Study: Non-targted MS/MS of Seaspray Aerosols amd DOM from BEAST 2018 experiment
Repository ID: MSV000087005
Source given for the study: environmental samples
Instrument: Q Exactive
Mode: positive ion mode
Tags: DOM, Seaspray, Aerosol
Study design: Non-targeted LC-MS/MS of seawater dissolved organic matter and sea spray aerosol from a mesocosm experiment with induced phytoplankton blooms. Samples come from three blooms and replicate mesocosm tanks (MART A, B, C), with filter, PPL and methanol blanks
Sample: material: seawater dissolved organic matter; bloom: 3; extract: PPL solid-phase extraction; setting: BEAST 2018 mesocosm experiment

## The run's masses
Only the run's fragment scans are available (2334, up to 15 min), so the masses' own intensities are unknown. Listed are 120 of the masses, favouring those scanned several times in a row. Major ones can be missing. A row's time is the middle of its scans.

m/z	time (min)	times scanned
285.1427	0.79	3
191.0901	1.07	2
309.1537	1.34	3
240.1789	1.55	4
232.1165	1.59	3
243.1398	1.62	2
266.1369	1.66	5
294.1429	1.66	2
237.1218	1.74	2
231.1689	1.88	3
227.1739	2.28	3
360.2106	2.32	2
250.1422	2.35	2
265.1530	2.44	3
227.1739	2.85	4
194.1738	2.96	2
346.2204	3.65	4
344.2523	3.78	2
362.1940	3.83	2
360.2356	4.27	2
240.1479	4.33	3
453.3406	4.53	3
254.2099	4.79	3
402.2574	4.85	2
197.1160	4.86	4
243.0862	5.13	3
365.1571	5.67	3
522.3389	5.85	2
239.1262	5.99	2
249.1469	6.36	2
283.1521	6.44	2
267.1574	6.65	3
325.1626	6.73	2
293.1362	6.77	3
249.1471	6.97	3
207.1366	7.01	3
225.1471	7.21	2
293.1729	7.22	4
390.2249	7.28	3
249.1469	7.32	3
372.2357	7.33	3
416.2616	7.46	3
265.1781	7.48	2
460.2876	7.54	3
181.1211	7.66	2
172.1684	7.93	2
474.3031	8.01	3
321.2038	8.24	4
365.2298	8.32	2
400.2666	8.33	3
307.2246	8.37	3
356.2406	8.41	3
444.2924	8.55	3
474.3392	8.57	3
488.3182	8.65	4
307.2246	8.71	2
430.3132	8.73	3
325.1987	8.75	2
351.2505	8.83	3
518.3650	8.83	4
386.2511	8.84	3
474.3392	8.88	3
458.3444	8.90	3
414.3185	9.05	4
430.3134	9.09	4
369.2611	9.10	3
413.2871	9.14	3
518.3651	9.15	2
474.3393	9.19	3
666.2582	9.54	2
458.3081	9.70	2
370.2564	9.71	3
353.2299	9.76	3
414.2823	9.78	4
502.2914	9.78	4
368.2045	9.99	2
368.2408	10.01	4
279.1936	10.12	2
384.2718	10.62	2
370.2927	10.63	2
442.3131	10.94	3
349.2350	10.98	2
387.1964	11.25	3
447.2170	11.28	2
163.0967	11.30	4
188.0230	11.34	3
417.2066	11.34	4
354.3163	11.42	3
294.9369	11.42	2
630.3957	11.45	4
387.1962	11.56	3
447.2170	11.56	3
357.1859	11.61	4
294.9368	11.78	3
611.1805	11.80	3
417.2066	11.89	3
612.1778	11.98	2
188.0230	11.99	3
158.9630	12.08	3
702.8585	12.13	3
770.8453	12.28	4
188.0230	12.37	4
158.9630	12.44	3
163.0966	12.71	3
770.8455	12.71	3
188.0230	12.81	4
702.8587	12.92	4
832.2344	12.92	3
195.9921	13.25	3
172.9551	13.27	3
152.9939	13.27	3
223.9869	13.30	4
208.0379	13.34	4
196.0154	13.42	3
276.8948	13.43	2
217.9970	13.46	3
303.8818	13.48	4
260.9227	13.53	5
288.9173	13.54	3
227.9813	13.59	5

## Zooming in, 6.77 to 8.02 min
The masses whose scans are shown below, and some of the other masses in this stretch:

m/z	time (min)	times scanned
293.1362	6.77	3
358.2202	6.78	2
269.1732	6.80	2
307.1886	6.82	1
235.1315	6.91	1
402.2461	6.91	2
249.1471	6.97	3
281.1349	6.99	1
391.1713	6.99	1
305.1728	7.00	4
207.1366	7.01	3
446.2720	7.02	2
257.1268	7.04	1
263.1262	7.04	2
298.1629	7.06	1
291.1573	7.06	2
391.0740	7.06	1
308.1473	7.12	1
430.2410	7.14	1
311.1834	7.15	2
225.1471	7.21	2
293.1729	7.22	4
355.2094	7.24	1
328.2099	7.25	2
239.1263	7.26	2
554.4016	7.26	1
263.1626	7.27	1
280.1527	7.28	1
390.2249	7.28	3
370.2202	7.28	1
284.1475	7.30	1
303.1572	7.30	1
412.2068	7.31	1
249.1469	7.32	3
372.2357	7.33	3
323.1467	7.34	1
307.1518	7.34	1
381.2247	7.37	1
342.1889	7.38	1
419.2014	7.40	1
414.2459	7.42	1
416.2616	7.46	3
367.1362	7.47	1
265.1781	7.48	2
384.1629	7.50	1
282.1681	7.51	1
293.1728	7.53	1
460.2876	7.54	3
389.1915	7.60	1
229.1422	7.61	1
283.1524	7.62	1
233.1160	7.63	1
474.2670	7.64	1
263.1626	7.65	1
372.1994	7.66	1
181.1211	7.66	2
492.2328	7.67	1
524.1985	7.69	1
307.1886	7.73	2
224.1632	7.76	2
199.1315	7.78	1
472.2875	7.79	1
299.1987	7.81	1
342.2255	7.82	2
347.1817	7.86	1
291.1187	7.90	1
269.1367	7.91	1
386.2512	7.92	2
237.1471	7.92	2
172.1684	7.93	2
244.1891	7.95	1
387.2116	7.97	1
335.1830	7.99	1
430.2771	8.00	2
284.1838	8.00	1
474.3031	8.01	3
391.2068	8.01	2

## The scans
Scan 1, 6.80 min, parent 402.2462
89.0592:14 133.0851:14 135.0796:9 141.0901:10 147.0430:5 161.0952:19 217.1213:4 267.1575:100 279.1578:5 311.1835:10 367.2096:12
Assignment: Ion C20H36NO7+, likely [M+NH4]+ of C20H32O7; structure open.
Fragment ions: m/z 89.0592 C4H9O2+; m/z 133.0851 C6H13O3+; m/z 135.0796 C9H11O+; m/z 141.0901 C8H13O2+; m/z 147.0430 C9H7O2+; m/z 161.0952 C11H13O+; m/z 217.1213 C14H17O2+; m/z 267.1575 C15H23O4+; m/z 311.1835 C17H27O5+; m/z 367.2096 C20H31O6+

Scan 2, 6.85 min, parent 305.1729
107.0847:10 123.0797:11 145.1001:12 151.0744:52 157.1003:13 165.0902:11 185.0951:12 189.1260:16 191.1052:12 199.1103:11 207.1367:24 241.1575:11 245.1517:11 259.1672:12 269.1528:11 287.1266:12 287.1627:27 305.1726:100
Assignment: Ion formula C18H25O4+; adduct and structure open.
Fragment ions: m/z 107.0847 C8H11+; m/z 123.0797 C8H11O+; m/z 145.1001 C11H13+; m/z 151.0744 C9H11O2+; m/z 157.1003 C12H13+; m/z 165.0902 C10H13O2+; m/z 185.0951 C13H13O+; m/z 189.1260 C13H17O+; m/z 191.1052 C12H15O2+; m/z 199.1103 C14H15O+; m/z 207.1367 C13H19O2+; m/z 241.1575 C17H21O+; m/z 245.1517 C16H21O2+; m/z 259.1672 C17H23O2+; m/z 269.1528 C18H21O2+; m/z 287.1627 C18H23O3+; m/z 305.1726 C18H25O4+ precursor

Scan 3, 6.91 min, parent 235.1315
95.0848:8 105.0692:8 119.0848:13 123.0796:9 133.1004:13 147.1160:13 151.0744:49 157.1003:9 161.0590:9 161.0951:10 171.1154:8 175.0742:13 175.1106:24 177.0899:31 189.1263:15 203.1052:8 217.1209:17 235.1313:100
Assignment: Ion formula C14H19O3+; adduct and structure open.
Fragment ions: m/z 95.0848 C7H11+; m/z 105.0692 C8H9+; m/z 119.0848 C9H11+; m/z 123.0796 C8H11O+; m/z 133.1004 C10H13+; m/z 147.1160 C11H15+; m/z 151.0744 C9H11O2+; m/z 157.1003 C12H13+; m/z 161.0590 C10H9O2+; m/z 161.0951 C11H13O+; m/z 171.1154 C13H15+; m/z 175.0742 C11H11O2+; m/z 175.1106 C12H15O+; m/z 177.0899 C11H13O2+; m/z 189.1263 C13H17O+; m/z 203.1052 C13H15O2+; m/z 217.1209 C14H17O2+; m/z 235.1313 C14H19O3+ precursor

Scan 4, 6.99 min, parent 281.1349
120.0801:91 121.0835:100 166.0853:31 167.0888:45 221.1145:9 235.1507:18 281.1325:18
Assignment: Fragments with one fitting formula: 120.0801 C8H10N+. Possible markers: 120.0801 (phenylalanine immonium). No confident formula. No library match.

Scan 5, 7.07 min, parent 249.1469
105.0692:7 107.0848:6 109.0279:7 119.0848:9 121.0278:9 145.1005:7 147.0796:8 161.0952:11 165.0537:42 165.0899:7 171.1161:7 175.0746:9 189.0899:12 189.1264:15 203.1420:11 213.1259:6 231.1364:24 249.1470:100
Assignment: Ion formula C15H21O3+; adduct and structure open.
Fragment ions: m/z 105.0692 C8H9+; m/z 107.0848 C8H11+; m/z 109.0279 C6H5O2+; m/z 119.0848 C9H11+; m/z 121.0278 C7H5O2+; m/z 145.1005 C11H13+; m/z 147.0796 C10H11O+; m/z 161.0952 C11H13O+; m/z 165.0537 C9H9O3+; m/z 165.0899 C10H13O2+; m/z 171.1161 C13H15+; m/z 175.0746 C11H11O2+; m/z 189.0899 C12H13O2+; m/z 189.1264 C13H17O+; m/z 203.1420 C14H19O+; m/z 213.1259 C15H17O+; m/z 231.1364 C15H19O2+; m/z 249.1470 C15H21O3+ precursor

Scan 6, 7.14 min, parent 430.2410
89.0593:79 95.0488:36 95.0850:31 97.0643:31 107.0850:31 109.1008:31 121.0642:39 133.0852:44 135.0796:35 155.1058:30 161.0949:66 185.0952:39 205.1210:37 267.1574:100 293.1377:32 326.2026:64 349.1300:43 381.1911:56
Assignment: Formula candidates: C21H36NO8+ 0.51. The first would be C21H32O8 as [M+NH4]+. Assuming C21H36NO8+: fragment formulas: 267.1574 C15H23O4+, 205.1210 C13H17O2+, 185.0952 C13H13O+, 161.0949 C11H13O+, 155.1058 C9H15O2+, 135.0796 C9H11O+, 133.0852 C6H13O3+, 121.0642 C8H9O+, 109.1008 C8H13+, 107.0850 C8H11+, 97.0643 C6H9O+, 95.0850 C7H11+, 95.0488 C6H7O+, 89.0593 C4H9O2+. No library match.

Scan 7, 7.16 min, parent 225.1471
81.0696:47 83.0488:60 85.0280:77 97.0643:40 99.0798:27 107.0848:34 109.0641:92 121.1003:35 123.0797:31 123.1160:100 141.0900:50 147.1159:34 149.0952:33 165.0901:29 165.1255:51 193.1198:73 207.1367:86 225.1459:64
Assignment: Ion C13H21O3+, likely [M+H]+ of C13H20O3; structure open.
Fragment ions: m/z 81.0696 C6H9+; m/z 83.0488 C5H7O+; m/z 85.0280 C4H5O2+; m/z 97.0643 C6H9O+; m/z 99.0798 C6H11O+; m/z 107.0848 C8H11+; m/z 109.0641 C7H9O+; m/z 121.1003 C9H13+; m/z 123.0797 C8H11O+; m/z 123.1160 C9H15+; m/z 141.0900 C8H13O2+; m/z 147.1159 C11H15+; m/z 149.0952 C10H13O+; m/z 165.0901 C10H13O2+; m/z 165.1255 C11H17O+; m/z 207.1367 C13H19O2+; m/z 225.1459 C13H21O3+ precursor

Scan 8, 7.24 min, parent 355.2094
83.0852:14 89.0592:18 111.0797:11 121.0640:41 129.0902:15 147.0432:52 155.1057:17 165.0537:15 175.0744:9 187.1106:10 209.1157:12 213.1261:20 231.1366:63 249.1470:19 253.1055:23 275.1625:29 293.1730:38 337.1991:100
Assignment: Ion formula C19H31O6+; adduct and structure open.
Fragment ions: m/z 83.0852 C6H11+; m/z 89.0592 C4H9O2+; m/z 111.0797 C7H11O+; m/z 121.0640 C8H9O+; m/z 129.0902 C7H13O2+; m/z 147.0432 C9H7O2+; m/z 155.1057 C9H15O2+; m/z 165.0537 C9H9O3+; m/z 175.0744 C11H11O2+; m/z 187.1106 C13H15O+; m/z 209.1157 C12H17O3+; m/z 249.1470 C15H21O3+; m/z 253.1055 C13H17O5+; m/z 275.1625 C17H23O3+; m/z 293.1730 C17H25O4+; m/z 337.1991 C19H29O5+

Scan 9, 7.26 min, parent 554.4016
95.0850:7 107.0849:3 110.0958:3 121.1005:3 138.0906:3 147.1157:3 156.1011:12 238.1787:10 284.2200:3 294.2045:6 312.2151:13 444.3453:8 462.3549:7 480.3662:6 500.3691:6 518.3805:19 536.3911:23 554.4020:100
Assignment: Ion C31H56NO7+, likely [M+H]+ of C31H55NO7; structure open.
Fragment ions: m/z 95.0850 C7H11+; m/z 107.0849 C8H11+; m/z 110.0958 C7H12N+; m/z 121.1005 C9H13+; m/z 138.0906 C8H12NO+; m/z 147.1157 C11H15+; m/z 156.1011 C8H14NO2+; m/z 238.1787 C14H24NO2+; m/z 284.2200 C16H30NO3+; m/z 294.2045 C17H28NO3+; m/z 312.2151 C17H30NO4+; m/z 444.3453 C28H46NO3+; m/z 462.3549 C28H48NO4+; m/z 480.3662 C28H50NO5+; m/z 500.3691 C31H50NO4+; m/z 518.3805 C31H52NO5+; m/z 536.3911 C31H54NO6+; m/z 554.4020 C31H56NO7+ precursor

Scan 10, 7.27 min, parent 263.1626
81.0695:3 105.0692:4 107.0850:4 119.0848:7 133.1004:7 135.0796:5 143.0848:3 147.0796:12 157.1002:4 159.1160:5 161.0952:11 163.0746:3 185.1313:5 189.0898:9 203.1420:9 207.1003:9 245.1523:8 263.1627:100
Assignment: Ion formula C16H23O3+; adduct and structure open.
Fragment ions: m/z 81.0695 C6H9+; m/z 105.0692 C8H9+; m/z 107.0850 C8H11+; m/z 119.0848 C9H11+; m/z 133.1004 C10H13+; m/z 135.0796 C9H11O+; m/z 143.0848 C11H11+; m/z 147.0796 C10H11O+; m/z 157.1002 C12H13+; m/z 159.1160 C12H15+; m/z 161.0952 C11H13O+; m/z 163.0746 C10H11O2+; m/z 185.1313 C14H17+; m/z 189.0898 C12H13O2+; m/z 203.1420 C14H19O+; m/z 207.1003 C12H15O3+; m/z 245.1523 C16H21O2+; m/z 263.1627 C16H23O3+ precursor

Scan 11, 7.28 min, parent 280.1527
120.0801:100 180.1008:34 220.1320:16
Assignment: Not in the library, but it fragments like 3-hydroxypentanoyl phenylalanine (CCC(O)CC(=O)NC(Cc1ccccc1)C(=O)O) offset by +14.0157 = +CH2. Ion C15H22NO4+, neutral C15H21NO4. Reads as one more CH2 (methylated form or homolog).
Fragment ions: m/z 120.0801 C8H10N+; m/z 180.1008 C10H14NO2+; m/z 220.1320 C13H18NO2+

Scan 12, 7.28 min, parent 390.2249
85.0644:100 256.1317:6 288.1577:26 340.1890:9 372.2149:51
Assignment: Ion formula C22H32NO5+; adduct and structure open.
Fragment ions: m/z 85.0644 C5H9O+; m/z 256.1317 C16H18NO2+; m/z 288.1577 C17H22NO3+; m/z 340.1890 C21H26NO3+; m/z 372.2149 C22H30NO4+

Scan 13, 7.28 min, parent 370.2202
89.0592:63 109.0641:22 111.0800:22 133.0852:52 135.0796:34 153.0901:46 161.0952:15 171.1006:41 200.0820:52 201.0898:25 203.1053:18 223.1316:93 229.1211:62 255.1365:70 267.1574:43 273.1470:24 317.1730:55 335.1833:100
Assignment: Ion C19H32NO6+, likely [M+NH4]+ of C19H28O6; structure open.
Fragment ions: m/z 89.0592 C4H9O2+; m/z 109.0641 C7H9O+; m/z 111.0800 C7H11O+; m/z 133.0852 C6H13O3+; m/z 135.0796 C9H11O+; m/z 153.0901 C9H13O2+; m/z 161.0952 C11H13O+; m/z 171.1006 C9H15O3+; m/z 200.0820 C13H12O2+•; m/z 201.0898 C13H13O2+; m/z 203.1053 C13H15O2+; m/z 223.1316 C13H19O3+; m/z 255.1365 C17H19O2+; m/z 267.1574 C15H23O4+; m/z 273.1470 C17H21O3+; m/z 317.1730 C19H25O4+; m/z 335.1833 C19H27O5+

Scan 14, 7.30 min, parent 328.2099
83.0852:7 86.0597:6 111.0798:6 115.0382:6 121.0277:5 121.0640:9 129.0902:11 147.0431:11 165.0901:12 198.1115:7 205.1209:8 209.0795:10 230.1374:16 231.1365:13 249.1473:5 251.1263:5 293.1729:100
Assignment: Ion formula C17H30NO5+; adduct and structure open. Class: Organooxygen compounds.
Fragment ions: m/z 83.0852 C6H11+; m/z 111.0798 C7H11O+; m/z 115.0382 C5H7O3+; m/z 121.0277 C7H5O2+; m/z 121.0640 C8H9O+; m/z 129.0902 C7H13O2+; m/z 147.0431 C9H7O2+; m/z 165.0901 C10H13O2+; m/z 198.1115 C10H16NO3+; m/z 230.1374 C11H20NO4+; m/z 231.1365 C15H19O2+; m/z 249.1473 C15H21O3+; m/z 251.1263 C14H19O4+; m/z 293.1729 C17H25O4+

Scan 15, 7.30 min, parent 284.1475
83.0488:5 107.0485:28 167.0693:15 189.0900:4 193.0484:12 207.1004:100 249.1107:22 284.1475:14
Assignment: Ion C14H22NO5+, likely [M+NH4]+ of C14H18O5; structure open.
Fragment ions: m/z 83.0488 C5H7O+; m/z 107.0485 C7H7O+; m/z 167.0693 C9H11O3+; m/z 189.0900 C12H13O2+; m/z 207.1004 C12H15O3+; m/z 249.1107 C14H17O4+; m/z 284.1475 C14H22NO5+ precursor

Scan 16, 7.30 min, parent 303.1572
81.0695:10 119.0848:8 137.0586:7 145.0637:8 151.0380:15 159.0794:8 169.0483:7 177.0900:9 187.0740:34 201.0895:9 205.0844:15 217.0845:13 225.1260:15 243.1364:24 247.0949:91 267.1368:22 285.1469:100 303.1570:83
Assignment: Ion formula C18H23O4+; adduct and structure open.
Fragment ions: m/z 81.0695 C6H9+; m/z 119.0848 C9H11+; m/z 137.0586 C8H9O2+; m/z 145.0637 C10H9O+; m/z 151.0380 C8H7O3+; m/z 159.0794 C11H11O+; m/z 169.0483 C8H9O4+; m/z 177.0900 C11H13O2+; m/z 187.0740 C12H11O2+; m/z 201.0895 C13H13O2+; m/z 205.0844 C12H13O3+; m/z 217.0845 C13H13O3+; m/z 225.1260 C16H17O+; m/z 243.1364 C16H19O2+; m/z 247.0949 C14H15O4+; m/z 267.1368 C18H19O2+; m/z 285.1469 C18H21O3+; m/z 303.1570 C18H23O4+ precursor

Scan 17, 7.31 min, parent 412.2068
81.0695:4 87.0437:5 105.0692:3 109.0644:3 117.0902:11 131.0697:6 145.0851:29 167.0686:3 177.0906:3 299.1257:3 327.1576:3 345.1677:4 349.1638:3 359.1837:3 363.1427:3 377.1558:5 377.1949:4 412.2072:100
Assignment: Ion formula C22H31NNaO5+; adduct and structure open. Another ion of the same compound would help confirm this.
Fragment ions: m/z 81.0695 C6H9+; m/z 87.0437 C4H7O2+; m/z 105.0692 C8H9+; m/z 109.0644 C7H9O+; m/z 117.0902 C6H13O2+; m/z 131.0697 C6H11O3+; m/z 145.0851 C7H13O3+; m/z 167.0686 C9H11O3+; m/z 177.0906 C11H13O2+; m/z 299.1257 C18H19O4+; m/z 327.1576 C20H23O4+; m/z 345.1677 C20H25O5+; m/z 359.1837 C21H27O5+; m/z 412.2072 C22H31NNaO5+ precursor

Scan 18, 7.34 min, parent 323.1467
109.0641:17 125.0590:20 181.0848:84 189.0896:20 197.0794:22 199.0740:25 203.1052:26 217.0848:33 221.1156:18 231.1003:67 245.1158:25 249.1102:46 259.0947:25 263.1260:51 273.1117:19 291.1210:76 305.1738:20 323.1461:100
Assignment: Ion formula C17H23O6+; adduct and structure open.
Fragment ions: m/z 109.0641 C7H9O+; m/z 125.0590 C7H9O2+; m/z 181.0848 C10H13O3+; m/z 189.0896 C12H13O2+; m/z 197.0794 C10H13O4+; m/z 203.1052 C13H15O2+; m/z 217.0848 C13H13O3+; m/z 221.1156 C13H17O3+; m/z 231.1003 C14H15O3+; m/z 245.1158 C15H17O3+; m/z 249.1102 C14H17O4+; m/z 259.0947 C15H15O4+; m/z 263.1260 C15H19O4+; m/z 291.1210 C16H19O5+; m/z 323.1461 C17H23O6+ precursor

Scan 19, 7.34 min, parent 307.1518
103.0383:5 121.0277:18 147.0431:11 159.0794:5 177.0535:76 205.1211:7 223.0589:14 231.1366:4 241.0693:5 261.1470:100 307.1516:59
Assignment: Ion formula C17H23O5+; adduct and structure open.
Fragment ions: m/z 103.0383 C4H7O3+; m/z 121.0277 C7H5O2+; m/z 147.0431 C9H7O2+; m/z 159.0794 C11H11O+; m/z 177.0535 C10H9O3+; m/z 205.1211 C13H17O2+; m/z 223.0589 C11H11O5+; m/z 231.1366 C15H19O2+; m/z 261.1470 C16H21O3+; m/z 307.1516 C17H23O5+ precursor

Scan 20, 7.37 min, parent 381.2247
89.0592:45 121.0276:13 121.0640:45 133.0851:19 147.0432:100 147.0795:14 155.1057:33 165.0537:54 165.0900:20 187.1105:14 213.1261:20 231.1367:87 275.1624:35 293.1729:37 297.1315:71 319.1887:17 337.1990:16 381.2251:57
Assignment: Ion formula C21H33O6+; adduct and structure open.
Fragment ions: m/z 121.0276 C7H5O2+; m/z 121.0640 C8H9O+; m/z 147.0432 C9H7O2+; m/z 147.0795 C10H11O+; m/z 155.1057 C9H15O2+; m/z 165.0537 C9H9O3+; m/z 165.0900 C10H13O2+; m/z 187.1105 C13H15O+; m/z 231.1367 C15H19O2+; m/z 275.1624 C17H23O3+; m/z 293.1729 C17H25O4+; m/z 297.1315 C15H21O6+; m/z 319.1887 C19H27O4+; m/z 337.1990 C19H29O5+; m/z 381.2251 C21H33O6+ precursor

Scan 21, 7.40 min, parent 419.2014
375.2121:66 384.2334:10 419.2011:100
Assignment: Ion C21H32NaO7+, likely [M+Na]+ of C21H32O7; structure open.
Fragment ions: m/z 375.2121 C20H32NaO5+; m/z 419.2011 C21H32NaO7+ precursor

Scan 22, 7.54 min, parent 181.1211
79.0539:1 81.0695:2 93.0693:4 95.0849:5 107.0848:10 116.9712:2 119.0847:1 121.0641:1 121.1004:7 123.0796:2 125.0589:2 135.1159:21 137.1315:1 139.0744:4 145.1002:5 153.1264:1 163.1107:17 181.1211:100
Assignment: Putatively Dihydroactinidiolide (C11H16O2, [M+H]+): CC1(C)CCCC2(C)OC(=O)C=C12.
Fragment ions: m/z 79.0539 C6H7+; m/z 81.0695 C6H9+; m/z 93.0693 C7H9+; m/z 95.0849 C7H11+; m/z 107.0848 C8H11+; m/z 119.0847 C9H11+; m/z 121.0641 C8H9O+; m/z 121.1004 C9H13+; m/z 123.0796 C8H11O+; m/z 125.0589 C7H9O2+; m/z 135.1159 C10H15+; m/z 137.1315 C10H17+; m/z 139.0744 C8H11O2+; m/z 145.1002 C11H13+; m/z 153.1264 C10H17O+; m/z 163.1107 C11H15O+; m/z 181.1211 C11H17O2+ precursor

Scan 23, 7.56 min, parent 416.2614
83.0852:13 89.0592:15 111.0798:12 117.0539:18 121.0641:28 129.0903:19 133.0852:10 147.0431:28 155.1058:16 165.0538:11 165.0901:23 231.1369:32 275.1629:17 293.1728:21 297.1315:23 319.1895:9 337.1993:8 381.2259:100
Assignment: Ion C21H38NO7+, likely [M+NH4]+ of C21H34O7; structure open.

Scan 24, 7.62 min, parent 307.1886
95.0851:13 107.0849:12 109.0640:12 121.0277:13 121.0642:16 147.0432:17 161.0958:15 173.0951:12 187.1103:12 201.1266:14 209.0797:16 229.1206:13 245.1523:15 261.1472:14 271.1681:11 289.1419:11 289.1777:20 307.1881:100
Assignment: Ion formula C18H27O4+; adduct and structure open.
Fragment ions: m/z 95.0851 C7H11+; m/z 107.0849 C8H11+; m/z 109.0640 C7H9O+; m/z 121.0277 C7H5O2+; m/z 121.0642 C8H9O+; m/z 147.0432 C9H7O2+; m/z 161.0958 C11H13O+; m/z 173.0951 C12H13O+; m/z 187.1103 C13H15O+; m/z 201.1266 C14H17O+; m/z 209.0797 C11H13O4+; m/z 229.1206 C15H17O2+; m/z 245.1523 C16H21O2+; m/z 261.1472 C16H21O3+; m/z 271.1681 C18H23O2+; m/z 289.1777 C18H25O3+; m/z 307.1881 C18H27O4+ precursor

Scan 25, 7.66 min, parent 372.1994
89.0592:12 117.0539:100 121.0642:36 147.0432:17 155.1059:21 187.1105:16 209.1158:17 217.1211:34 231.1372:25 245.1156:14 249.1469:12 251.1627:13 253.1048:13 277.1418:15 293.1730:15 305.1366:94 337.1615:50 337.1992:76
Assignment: Tentative composition C18H30NO7+.
Fragment ions: m/z 89.0592 C4H9O2+; m/z 117.0539 C5H9O3+; m/z 121.0642 C8H9O+; m/z 147.0432 C9H7O2+; m/z 155.1059 C9H15O2+; m/z 187.1105 C13H15O+; m/z 209.1158 C12H17O3+; m/z 231.1372 C15H19O2+; m/z 245.1156 C15H17O3+; m/z 249.1469 C15H21O3+; m/z 251.1627 C15H23O3+; m/z 253.1048 C13H17O5+; m/z 277.1418 C16H21O4+; m/z 293.1730 C17H25O4+; m/z 305.1366 C17H21O5+; m/z 337.1615 C18H25O6+

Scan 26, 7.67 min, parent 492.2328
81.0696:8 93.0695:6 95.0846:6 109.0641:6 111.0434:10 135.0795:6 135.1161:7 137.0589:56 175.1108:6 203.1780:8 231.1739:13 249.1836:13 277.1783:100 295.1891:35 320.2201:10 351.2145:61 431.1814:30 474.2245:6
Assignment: Precursor loses C2H8NO4P to 351.2145. Fragments with one fitting formula: 137.0589 C8H9O2+, 135.1161 C10H15+, 135.0795 C9H11O+, 111.0434 C6H7O2+, 109.0641 C7H9O+, 95.0846 C7H11+, 93.0695 C7H9+, 81.0696 C6H9+. Formula candidates: C27H35NNaO6+ 0.17. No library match.

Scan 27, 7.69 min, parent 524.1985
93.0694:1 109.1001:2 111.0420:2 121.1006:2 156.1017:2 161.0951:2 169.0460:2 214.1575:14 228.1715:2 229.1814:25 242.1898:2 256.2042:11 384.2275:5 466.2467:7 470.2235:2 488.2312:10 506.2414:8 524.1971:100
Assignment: Fragments with one fitting formula: 121.1006 C9H13+, 109.1001 C8H13+, 93.0694 C7H9+. No confident formula. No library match.

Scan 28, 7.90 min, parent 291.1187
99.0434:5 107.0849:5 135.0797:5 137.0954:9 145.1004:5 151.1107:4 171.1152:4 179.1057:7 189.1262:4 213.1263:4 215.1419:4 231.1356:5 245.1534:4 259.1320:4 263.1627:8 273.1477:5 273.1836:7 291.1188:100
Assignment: Ion C14H20NaO5+, likely [M+Na]+ of C14H20O5; structure open. Another ion of the same compound would help confirm this.
Fragment ions: m/z 99.0434 C5H7O2+; m/z 107.0849 C8H11+; m/z 135.0797 C9H11O+; m/z 137.0954 C9H13O+; m/z 145.1004 C11H13+; m/z 151.1107 C10H15O+; m/z 171.1152 C13H15+; m/z 179.1057 C11H15O2+; m/z 189.1262 C13H17O+; m/z 291.1188 C14H20NaO5+ precursor

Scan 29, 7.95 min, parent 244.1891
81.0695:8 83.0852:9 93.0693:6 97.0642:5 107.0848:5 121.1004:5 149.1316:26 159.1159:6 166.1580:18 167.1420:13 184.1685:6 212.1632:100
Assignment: Ion C13H26NO3+, likely [M+H]+ of C13H25NO3; structure open.
Fragment ions: m/z 81.0695 C6H9+; m/z 83.0852 C6H11+; m/z 93.0693 C7H9+; m/z 97.0642 C6H9O+; m/z 107.0848 C8H11+; m/z 121.1004 C9H13+; m/z 149.1316 C11H17+; m/z 159.1159 C12H15+; m/z 166.1580 C11H20N+; m/z 167.1420 C11H19O+; m/z 184.1685 C11H22NO+; m/z 212.1632 C12H22NO2+

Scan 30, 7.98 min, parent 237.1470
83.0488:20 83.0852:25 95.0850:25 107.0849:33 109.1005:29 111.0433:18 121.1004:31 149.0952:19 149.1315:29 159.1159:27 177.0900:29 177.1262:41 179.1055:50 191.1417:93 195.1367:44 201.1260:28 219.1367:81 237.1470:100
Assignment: Ion C14H21O3+, likely [M+H]+ of C14H20O3; structure open.
Fragment ions: m/z 83.0488 C5H7O+; m/z 83.0852 C6H11+; m/z 95.0850 C7H11+; m/z 107.0849 C8H11+; m/z 109.1005 C8H13+; m/z 111.0433 C6H7O2+; m/z 121.1004 C9H13+; m/z 149.0952 C10H13O+; m/z 149.1315 C11H17+; m/z 159.1159 C12H15+; m/z 177.0900 C11H13O2+; m/z 177.1262 C12H17O+; m/z 179.1055 C11H15O2+; m/z 191.1417 C13H19O+; m/z 195.1367 C12H19O2+; m/z 201.1260 C14H17O+; m/z 219.1367 C14H19O2+; m/z 237.1470 C14H21O3+ precursor

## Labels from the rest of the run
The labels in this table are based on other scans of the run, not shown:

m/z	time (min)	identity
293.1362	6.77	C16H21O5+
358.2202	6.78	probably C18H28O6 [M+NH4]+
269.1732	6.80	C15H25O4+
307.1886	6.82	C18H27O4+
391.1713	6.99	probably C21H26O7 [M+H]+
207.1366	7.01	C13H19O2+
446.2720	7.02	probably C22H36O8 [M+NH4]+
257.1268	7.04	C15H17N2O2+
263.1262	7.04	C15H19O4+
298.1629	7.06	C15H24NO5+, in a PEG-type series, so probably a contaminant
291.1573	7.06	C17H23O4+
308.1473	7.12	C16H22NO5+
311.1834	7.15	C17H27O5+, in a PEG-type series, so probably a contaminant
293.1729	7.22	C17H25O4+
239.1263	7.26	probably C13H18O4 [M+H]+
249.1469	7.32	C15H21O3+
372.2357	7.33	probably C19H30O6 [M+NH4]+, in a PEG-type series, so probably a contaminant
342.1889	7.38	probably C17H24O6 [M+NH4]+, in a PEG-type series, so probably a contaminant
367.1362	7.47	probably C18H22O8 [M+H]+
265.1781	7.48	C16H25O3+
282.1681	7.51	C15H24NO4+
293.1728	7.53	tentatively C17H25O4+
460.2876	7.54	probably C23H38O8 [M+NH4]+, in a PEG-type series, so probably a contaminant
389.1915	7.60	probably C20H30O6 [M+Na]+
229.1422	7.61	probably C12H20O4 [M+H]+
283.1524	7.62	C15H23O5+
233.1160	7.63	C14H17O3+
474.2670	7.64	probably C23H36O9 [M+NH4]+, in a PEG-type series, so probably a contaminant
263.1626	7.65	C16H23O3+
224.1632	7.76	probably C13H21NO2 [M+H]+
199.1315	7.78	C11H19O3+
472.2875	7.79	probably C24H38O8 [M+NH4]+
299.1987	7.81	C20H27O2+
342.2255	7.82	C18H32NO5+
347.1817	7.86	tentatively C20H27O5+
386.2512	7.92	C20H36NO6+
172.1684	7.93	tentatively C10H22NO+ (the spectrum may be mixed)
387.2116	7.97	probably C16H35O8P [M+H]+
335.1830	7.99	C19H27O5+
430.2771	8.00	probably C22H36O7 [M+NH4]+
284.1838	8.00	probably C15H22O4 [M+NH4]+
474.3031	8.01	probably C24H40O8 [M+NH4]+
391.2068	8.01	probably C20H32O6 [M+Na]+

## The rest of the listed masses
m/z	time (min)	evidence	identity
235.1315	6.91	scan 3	C14H19O3+
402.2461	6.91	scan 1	probably C20H32O7 [M+NH4]+
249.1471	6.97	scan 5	C15H21O3+
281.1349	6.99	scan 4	unknown
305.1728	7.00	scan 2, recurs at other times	C18H25O4+ (perhaps background, or a peak's tail)
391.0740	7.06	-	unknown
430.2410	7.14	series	likely a PEG-type polymer or detergent, in a series 44.026 Da apart in neutral mass
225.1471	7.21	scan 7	probably C13H20O3 [M+H]+
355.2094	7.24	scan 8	C19H31O6+, in a PEG-type series, so probably a contaminant
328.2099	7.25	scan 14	C17H30NO5+, in a PEG-type series, so probably a contaminant
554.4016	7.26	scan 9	probably C31H55NO7 [M+H]+
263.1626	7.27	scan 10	C16H23O3+
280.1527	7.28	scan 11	C15H22NO4+
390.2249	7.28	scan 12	C22H32NO5+
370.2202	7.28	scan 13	probably C19H28O6 [M+NH4]+
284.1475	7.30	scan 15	probably C14H18O5 [M+NH4]+
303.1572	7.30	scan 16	C18H23O4+
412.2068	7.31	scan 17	probably C22H31NNaO5+
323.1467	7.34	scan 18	C17H23O6+
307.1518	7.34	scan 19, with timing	probably [M+H-H2O]+ of the molecule that gives 342.1889 (C17H24O6), in a PEG-type series, so probably a contaminant
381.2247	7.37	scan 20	C21H33O6+
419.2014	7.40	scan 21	probably C21H32O7 [M+Na]+
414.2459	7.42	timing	probably [M+NH4]+ of the molecule that gives 419.2014 (C21H32O7)
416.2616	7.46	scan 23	probably C21H34O7 [M+NH4]+, in a PEG-type series, so probably a contaminant
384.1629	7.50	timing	probably [M+NH4]+ of the molecule that gives 367.1362 (C18H22O8)
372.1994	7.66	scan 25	tentatively C18H30NO7+
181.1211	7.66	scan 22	putatively Dihydroactinidiolide, C11H16O2 [M+H]+
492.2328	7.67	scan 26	unknown
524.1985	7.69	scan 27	unknown
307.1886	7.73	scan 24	C18H27O4+
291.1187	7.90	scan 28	probably C14H20O5 [M+Na]+
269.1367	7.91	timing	probably [M+H]+ of the molecule that gives 291.1187 (C14H20O5)
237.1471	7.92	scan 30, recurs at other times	probably C14H20O3 [M+H]+ (perhaps background, or a peak's tail)
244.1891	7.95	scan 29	probably C13H25NO3 [M+H]+

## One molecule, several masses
- At 7.38 min, 2 masses probably come from one molecule, C17H24O6, in a PEG-type series, so probably a contaminant: 342.1889 [M+NH4]+ and 307.1518 [M+H-H2O]+.
- At 7.40 min, 2 masses probably come from one molecule, C21H32O7: 419.2014 [M+Na]+ and 414.2459 [M+NH4]+.
- At 7.47 min, 2 masses probably come from one molecule, C18H22O8: 367.1362 [M+H]+ and 384.1629 [M+NH4]+.
- At 7.90 min, 2 masses probably come from one molecule, C14H20O5: 291.1187 [M+Na]+ and 269.1367 [M+H]+.